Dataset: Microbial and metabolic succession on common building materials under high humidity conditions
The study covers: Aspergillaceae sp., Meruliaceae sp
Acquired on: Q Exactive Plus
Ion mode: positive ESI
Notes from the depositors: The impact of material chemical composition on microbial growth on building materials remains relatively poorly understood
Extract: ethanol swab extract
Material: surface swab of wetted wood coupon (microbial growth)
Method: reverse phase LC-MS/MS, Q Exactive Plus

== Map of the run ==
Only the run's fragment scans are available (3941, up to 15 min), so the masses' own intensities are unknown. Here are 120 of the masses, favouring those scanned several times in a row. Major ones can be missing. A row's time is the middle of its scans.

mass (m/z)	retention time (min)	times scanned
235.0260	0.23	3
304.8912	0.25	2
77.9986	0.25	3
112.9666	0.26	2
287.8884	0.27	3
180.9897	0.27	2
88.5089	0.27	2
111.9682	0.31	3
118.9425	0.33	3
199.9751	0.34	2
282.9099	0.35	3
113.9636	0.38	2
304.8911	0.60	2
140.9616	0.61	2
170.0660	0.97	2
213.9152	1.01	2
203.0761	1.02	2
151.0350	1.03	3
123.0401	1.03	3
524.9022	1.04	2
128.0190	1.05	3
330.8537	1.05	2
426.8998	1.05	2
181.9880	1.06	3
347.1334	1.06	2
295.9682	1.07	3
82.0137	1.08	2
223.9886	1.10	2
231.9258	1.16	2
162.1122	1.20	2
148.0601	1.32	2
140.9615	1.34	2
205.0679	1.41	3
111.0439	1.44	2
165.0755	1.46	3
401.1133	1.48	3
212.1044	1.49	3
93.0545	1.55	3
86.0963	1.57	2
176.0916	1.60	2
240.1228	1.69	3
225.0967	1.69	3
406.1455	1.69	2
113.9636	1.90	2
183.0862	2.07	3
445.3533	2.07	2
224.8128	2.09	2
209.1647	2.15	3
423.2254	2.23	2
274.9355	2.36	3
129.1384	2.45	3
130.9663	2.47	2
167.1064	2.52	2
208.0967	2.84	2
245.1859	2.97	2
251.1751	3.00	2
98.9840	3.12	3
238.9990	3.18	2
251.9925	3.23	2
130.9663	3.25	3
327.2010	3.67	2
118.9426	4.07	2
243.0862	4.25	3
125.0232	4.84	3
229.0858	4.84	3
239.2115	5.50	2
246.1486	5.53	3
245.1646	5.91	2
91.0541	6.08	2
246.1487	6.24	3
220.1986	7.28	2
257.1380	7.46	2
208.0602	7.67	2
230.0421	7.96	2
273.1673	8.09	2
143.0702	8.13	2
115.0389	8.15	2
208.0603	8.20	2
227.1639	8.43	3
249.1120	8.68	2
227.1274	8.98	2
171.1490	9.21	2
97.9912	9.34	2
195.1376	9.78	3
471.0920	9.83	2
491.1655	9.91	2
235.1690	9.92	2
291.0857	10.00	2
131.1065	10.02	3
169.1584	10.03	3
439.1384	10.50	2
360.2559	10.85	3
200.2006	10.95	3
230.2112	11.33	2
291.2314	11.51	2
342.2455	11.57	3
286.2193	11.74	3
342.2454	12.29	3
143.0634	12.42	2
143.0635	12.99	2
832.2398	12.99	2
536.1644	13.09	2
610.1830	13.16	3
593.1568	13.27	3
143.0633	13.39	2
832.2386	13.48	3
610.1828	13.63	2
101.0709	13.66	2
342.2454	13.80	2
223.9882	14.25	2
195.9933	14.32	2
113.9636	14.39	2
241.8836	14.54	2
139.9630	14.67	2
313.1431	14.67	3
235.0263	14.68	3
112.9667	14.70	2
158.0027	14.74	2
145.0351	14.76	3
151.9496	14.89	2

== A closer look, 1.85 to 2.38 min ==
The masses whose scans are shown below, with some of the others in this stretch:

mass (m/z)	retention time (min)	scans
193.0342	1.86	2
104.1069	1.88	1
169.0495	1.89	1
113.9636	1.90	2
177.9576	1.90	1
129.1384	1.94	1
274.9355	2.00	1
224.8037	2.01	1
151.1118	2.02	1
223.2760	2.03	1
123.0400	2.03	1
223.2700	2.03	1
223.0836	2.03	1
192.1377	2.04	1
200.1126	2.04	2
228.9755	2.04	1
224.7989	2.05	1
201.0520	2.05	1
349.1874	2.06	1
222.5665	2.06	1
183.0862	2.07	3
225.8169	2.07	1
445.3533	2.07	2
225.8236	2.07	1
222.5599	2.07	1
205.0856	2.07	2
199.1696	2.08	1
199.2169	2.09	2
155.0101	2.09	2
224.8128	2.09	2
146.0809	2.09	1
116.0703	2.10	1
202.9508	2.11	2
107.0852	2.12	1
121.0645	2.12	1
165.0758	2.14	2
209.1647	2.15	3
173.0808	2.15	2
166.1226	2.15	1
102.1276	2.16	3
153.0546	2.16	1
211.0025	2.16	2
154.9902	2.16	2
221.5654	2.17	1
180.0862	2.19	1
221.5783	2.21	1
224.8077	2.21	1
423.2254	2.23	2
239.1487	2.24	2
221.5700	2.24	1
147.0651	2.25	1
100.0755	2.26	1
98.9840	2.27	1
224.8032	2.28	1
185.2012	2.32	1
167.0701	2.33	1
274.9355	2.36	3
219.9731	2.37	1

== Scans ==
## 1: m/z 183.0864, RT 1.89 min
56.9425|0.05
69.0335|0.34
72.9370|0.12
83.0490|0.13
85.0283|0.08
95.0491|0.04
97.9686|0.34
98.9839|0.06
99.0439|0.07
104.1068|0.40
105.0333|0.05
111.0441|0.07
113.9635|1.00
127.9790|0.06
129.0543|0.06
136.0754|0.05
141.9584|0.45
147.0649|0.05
Ion formula C6H15O6+; adduct and structure open. Some main peaks are unassigned, so the spectrum may be mixed.

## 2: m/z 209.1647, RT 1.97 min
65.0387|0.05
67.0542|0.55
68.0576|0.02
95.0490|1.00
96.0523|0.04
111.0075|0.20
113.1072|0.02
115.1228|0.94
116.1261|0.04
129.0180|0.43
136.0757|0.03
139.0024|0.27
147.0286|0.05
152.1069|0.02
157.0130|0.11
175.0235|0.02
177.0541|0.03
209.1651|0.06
Ion C12H21N2O+, likely [M+H]+ of C12H20N2O; structure open.
Candidates for C12H20N2O [M+H]+, with the chance of each:
- 1-(2,6-dimethylpiperazin-1-yl)hexa-2,4-dien-1-one, CC=CC=CC(=O)N1C(C)CNCC1C (0.14)
- 1-[(2R,5S)-2,5-dimethylpiperazin-1-yl]hexa-2,4-dien-1-one, CC=CC=CC(=O)N1CC(C)NCC1C (0.11)
- 1-(3,5-dimethylpiperazin-1-yl)hexa-2,4-dien-1-one, CC=CC=CC(=O)N1CC(C)NC(C)C1 (0.04)
- something else (0.71)
Assigned peaks:
- 65.0387 C5H5+ (loss of C7H16N2O)
- 67.0542 C5H7+ (loss of C7H14N2O)
- 95.0490 C6H7O+ (loss of C6H14N2)
- 115.1228 C6H15N2+ (loss of C6H6O)
- 209.1651 C12H21N2O+ precursor

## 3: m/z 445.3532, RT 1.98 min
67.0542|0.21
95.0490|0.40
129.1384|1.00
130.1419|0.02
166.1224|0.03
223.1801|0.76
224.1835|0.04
Ion formula C26H45N4O2+; adduct and structure open.
Assigned peaks:
- 67.0542 C5H7+
- 95.0490 C6H7O+
- 129.1384 C7H17N2+
- 223.1801 C13H23N2O+

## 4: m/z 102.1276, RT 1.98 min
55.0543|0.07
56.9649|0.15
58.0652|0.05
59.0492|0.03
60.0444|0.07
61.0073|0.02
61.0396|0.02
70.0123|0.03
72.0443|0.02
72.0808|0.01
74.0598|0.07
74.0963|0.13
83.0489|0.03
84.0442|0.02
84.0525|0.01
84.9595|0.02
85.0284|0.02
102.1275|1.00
Ion formula C6H16N+; adduct and structure open.

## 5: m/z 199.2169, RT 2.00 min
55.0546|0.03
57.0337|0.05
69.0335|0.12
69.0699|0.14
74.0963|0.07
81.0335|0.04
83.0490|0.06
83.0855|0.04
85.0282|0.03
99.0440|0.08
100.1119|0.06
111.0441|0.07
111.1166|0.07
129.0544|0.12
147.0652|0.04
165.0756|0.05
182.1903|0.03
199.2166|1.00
Ion formula probably C12H27N2+.

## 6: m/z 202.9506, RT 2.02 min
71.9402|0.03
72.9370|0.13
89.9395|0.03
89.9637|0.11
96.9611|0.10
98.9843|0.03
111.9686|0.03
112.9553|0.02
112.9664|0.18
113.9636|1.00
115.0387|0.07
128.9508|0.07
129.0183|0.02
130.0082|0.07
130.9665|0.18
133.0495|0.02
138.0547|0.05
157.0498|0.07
Likely inorganic or metal-containing ion.

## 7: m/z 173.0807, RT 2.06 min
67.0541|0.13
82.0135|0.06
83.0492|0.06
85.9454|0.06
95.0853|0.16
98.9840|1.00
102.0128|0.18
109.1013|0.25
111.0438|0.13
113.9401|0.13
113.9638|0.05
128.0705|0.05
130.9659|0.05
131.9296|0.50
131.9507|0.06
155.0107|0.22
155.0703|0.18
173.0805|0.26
Ion formula probably C8H13O4+. This scan alone may not settle the call. Some main peaks are unassigned, so the spectrum may be mixed.

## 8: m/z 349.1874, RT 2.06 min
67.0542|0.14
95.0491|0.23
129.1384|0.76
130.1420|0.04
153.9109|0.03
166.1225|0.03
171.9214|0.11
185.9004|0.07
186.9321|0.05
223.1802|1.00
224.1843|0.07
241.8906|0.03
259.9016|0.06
Fragments with one fitting formula: 129.1384 C7H17N2+, 95.0491 C6H7O+, 67.0542 C5H7+. Candidate ion formulas, none certain: C17H25N4O4+, score 0.16.

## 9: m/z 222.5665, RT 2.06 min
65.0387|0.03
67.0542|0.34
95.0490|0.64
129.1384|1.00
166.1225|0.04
No confident match or formula.

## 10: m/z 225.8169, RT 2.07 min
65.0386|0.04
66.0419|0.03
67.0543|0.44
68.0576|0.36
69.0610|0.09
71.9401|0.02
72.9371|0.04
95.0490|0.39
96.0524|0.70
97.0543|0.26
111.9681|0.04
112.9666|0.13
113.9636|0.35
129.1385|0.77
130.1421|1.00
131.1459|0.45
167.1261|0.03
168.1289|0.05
Not annotated.

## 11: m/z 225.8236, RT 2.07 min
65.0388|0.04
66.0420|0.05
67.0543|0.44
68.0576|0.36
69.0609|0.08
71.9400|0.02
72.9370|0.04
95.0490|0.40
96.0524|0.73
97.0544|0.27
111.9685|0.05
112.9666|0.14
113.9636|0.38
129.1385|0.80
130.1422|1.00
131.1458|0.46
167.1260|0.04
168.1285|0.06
Unassigned.

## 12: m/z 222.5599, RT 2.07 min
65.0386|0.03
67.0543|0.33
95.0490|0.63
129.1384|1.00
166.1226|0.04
Unassigned.

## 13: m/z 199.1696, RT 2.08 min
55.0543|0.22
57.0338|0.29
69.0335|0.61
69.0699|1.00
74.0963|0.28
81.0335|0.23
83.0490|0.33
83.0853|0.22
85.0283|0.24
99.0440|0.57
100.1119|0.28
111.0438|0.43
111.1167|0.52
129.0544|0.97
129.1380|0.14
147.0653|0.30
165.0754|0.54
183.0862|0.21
Ion formula C12H23O2+; adduct and structure open.
Assigned peaks:
- 55.0543 C4H7+ (loss of C8H16O2)
- 57.0338 C3H5O+ (loss of C9H18O)
- 69.0335 C4H5O+ (loss of C8H18O)
- 69.0699 C5H9+ (loss of C7H14O2)
- 81.0335 C5H5O+
- 83.0490 C5H7O+ (loss of C7H16O)
- 83.0853 C6H11+ (loss of C6H12O2)
- 85.0283 C4H5O2+ (loss of C8H18)
- 99.0440 C5H7O2+ (loss of C7H16)
- 111.1167 C8H15+ (loss of C4H8O2)

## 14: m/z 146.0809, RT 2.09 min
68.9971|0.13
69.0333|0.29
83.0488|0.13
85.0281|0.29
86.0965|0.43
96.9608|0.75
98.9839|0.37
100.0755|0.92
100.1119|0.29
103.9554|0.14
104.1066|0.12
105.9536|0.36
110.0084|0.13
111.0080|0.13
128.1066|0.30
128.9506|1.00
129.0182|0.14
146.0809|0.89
Ion C6H12NO3+, likely [M+H]+ of C6H11NO3; structure open. Some main peaks are unassigned, so the spectrum may be mixed.

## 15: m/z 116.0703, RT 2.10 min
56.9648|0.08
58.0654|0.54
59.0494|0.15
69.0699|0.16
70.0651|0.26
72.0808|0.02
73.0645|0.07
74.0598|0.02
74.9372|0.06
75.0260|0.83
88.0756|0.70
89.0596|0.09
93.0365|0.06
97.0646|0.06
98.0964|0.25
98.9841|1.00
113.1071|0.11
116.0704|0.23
Ion C5H10NO2+, likely [M+H]+ of C5H9NO2; structure open.

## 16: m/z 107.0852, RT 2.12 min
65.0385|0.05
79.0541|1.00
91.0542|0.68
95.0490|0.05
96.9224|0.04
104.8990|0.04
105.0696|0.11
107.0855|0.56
Ion formula C8H11+; adduct and structure open.
Assigned peaks:
- 65.0385 C5H5+ (loss of C3H6)
- 79.0541 C6H7+ (loss of C2H4)
- 91.0542 C7H7+ (loss of CH4)
- 107.0855 C8H11+ precursor

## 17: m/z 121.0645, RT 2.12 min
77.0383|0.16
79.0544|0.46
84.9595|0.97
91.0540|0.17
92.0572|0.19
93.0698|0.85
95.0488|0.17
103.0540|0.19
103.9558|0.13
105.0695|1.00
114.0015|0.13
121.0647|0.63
Ion formula C8H9O+; adduct and structure open.

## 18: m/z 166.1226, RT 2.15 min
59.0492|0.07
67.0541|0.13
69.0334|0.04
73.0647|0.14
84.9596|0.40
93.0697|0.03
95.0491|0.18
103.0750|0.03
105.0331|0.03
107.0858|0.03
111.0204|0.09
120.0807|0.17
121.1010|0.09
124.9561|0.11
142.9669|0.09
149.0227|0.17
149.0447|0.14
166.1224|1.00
Ion formula probably C10H16NO+.

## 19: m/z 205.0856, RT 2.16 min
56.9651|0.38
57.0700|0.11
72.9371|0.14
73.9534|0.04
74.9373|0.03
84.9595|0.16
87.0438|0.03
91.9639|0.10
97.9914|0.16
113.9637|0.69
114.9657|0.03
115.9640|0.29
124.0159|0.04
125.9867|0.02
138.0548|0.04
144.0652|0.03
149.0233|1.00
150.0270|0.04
Ion formula probably C12H13O3+. Some main peaks are unassigned, so the spectrum may be mixed.

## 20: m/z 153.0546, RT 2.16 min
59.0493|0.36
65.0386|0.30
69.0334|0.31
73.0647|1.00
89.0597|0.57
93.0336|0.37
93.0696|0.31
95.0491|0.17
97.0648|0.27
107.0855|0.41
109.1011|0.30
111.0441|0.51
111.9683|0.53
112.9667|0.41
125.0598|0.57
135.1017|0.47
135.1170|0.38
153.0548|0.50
Ion formula C8H9O3+; adduct and structure open.

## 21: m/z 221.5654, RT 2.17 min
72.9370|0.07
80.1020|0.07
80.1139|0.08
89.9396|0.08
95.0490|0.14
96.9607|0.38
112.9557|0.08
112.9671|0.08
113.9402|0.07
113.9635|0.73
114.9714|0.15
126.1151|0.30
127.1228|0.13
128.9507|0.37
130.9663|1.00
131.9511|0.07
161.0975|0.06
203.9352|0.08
Likely inorganic or metal-containing ion.

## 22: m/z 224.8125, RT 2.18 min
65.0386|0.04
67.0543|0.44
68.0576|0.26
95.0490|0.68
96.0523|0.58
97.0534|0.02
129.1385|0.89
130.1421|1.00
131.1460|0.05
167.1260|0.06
No confident match or formula.

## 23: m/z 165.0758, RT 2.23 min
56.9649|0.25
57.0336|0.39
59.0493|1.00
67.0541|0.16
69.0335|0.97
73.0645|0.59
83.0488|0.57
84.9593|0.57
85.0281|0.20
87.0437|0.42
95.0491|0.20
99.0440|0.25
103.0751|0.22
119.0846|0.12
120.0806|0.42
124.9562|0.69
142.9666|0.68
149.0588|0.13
Fragments with one fitting formula: 103.0751 C5H11O2+, 99.0440 C5H7O2+, 87.0437 C4H7O2+, 73.0645 C4H9O+, 59.0493 C3H7O+, 57.0336 C3H5O+.

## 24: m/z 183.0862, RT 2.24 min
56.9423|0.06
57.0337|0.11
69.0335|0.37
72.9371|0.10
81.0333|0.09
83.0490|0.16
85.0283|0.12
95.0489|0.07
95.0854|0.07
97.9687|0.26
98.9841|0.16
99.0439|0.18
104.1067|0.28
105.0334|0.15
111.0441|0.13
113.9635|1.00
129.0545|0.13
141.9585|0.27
Ion formula C6H15O6+; adduct and structure open. Some main peaks are unassigned, so the spectrum may be mixed.

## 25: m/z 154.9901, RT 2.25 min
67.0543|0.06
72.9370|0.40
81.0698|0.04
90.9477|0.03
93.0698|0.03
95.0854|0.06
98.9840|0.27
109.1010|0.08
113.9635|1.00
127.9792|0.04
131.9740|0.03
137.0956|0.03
Likely inorganic or metal-containing ion.

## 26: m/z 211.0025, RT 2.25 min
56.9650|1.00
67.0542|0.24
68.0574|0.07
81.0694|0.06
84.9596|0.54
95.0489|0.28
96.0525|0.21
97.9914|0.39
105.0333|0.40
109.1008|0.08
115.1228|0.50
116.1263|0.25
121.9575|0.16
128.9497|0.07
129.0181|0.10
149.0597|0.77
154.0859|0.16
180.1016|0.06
Not annotated.

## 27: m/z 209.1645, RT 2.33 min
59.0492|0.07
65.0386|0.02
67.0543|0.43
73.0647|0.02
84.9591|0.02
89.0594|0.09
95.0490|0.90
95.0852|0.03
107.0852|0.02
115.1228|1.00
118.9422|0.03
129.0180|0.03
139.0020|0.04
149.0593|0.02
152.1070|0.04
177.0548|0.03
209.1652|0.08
Ion C12H21N2O+, likely [M+H]+ of C12H20N2O; structure open.
Candidates for C12H20N2O [M+H]+, with the chance of each:
- 1-(2,6-dimethylpiperazin-1-yl)hexa-2,4-dien-1-one, CC=CC=CC(=O)N1C(C)CNCC1C (0.14)
- 1-[(2R,5S)-2,5-dimethylpiperazin-1-yl]hexa-2,4-dien-1-one, CC=CC=CC(=O)N1CC(C)NCC1C (0.11)
- 1-(3,5-dimethylpiperazin-1-yl)hexa-2,4-dien-1-one, CC=CC=CC(=O)N1CC(C)NC(C)C1 (0.04)
- something else (0.71)
Assigned peaks:
- 59.0492 C3H7O+ (loss of C9H14N2)
- 67.0543 C5H7+ (loss of C7H14N2O)
- 95.0490 C6H7O+ (loss of C6H14N2)
- 115.1228 C6H15N2+ (loss of C6H6O)
- 209.1652 C12H21N2O+ precursor

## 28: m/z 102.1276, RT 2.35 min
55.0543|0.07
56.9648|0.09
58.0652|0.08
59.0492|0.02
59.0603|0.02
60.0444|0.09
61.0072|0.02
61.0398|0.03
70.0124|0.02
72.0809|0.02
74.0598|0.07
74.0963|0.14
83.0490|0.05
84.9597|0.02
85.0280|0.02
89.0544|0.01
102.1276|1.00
[M+H]+ of C6H15N; best candidate, uncertain: Triethylamine, CCN(CC)CC.

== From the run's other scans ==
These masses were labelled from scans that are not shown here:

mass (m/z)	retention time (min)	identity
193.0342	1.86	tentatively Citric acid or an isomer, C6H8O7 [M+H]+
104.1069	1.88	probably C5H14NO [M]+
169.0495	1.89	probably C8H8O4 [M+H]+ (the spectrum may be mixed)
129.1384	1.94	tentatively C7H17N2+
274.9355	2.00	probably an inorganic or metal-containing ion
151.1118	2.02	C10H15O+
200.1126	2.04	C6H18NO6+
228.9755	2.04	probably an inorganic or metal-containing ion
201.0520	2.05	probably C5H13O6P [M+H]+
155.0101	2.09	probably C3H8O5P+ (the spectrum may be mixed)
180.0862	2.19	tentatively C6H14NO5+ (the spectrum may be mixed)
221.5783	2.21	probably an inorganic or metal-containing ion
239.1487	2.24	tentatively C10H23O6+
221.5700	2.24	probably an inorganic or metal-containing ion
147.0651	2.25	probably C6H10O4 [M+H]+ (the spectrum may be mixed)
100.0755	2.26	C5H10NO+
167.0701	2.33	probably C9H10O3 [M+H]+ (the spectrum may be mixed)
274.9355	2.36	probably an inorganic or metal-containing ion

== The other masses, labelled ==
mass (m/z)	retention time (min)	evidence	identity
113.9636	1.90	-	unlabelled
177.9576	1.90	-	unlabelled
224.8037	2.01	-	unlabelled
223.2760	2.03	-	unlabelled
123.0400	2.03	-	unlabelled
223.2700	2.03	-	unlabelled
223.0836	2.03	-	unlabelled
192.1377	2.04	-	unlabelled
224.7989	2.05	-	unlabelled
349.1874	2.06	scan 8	unlabelled
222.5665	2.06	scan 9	unlabelled
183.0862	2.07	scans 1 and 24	probably C6H15O6+ (the spectrum may be mixed)
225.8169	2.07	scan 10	unlabelled
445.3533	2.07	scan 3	C26H45N4O2+
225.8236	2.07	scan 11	unlabelled
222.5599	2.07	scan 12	unlabelled
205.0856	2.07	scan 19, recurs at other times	tentatively C12H13O3+ (the spectrum may be mixed) (perhaps background, or a peak's tail)
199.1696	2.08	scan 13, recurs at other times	C12H23O2+ (perhaps background, or a peak's tail)
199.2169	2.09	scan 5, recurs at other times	tentatively C12H27N2+ (perhaps background, or a peak's tail)
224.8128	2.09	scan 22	unlabelled
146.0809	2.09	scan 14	probably C6H11NO3 [M+H]+ (the spectrum may be mixed)
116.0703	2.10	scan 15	probably C5H9NO2 [M+H]+
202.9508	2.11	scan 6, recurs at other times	probably an inorganic or metal-containing ion (perhaps background, or a peak's tail)
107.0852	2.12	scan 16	C8H11+
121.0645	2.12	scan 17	probably C8H9O+
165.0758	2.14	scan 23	unlabelled
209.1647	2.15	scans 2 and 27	probably C12H20N2O [M+H]+
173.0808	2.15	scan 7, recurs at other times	tentatively C8H13O4+ (the spectrum may be mixed) (perhaps background, or a peak's tail)
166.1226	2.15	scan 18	tentatively C10H16NO+
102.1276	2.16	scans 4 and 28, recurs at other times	tentatively Triethylamine, C6H15N [M+H]+, usually a lab contaminant (perhaps background, or a peak's tail)
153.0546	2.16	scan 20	probably C8H9O3+
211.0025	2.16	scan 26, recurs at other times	unlabelled (perhaps background, or a peak's tail)
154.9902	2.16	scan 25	probably an inorganic or metal-containing ion
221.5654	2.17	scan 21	probably an inorganic or metal-containing ion
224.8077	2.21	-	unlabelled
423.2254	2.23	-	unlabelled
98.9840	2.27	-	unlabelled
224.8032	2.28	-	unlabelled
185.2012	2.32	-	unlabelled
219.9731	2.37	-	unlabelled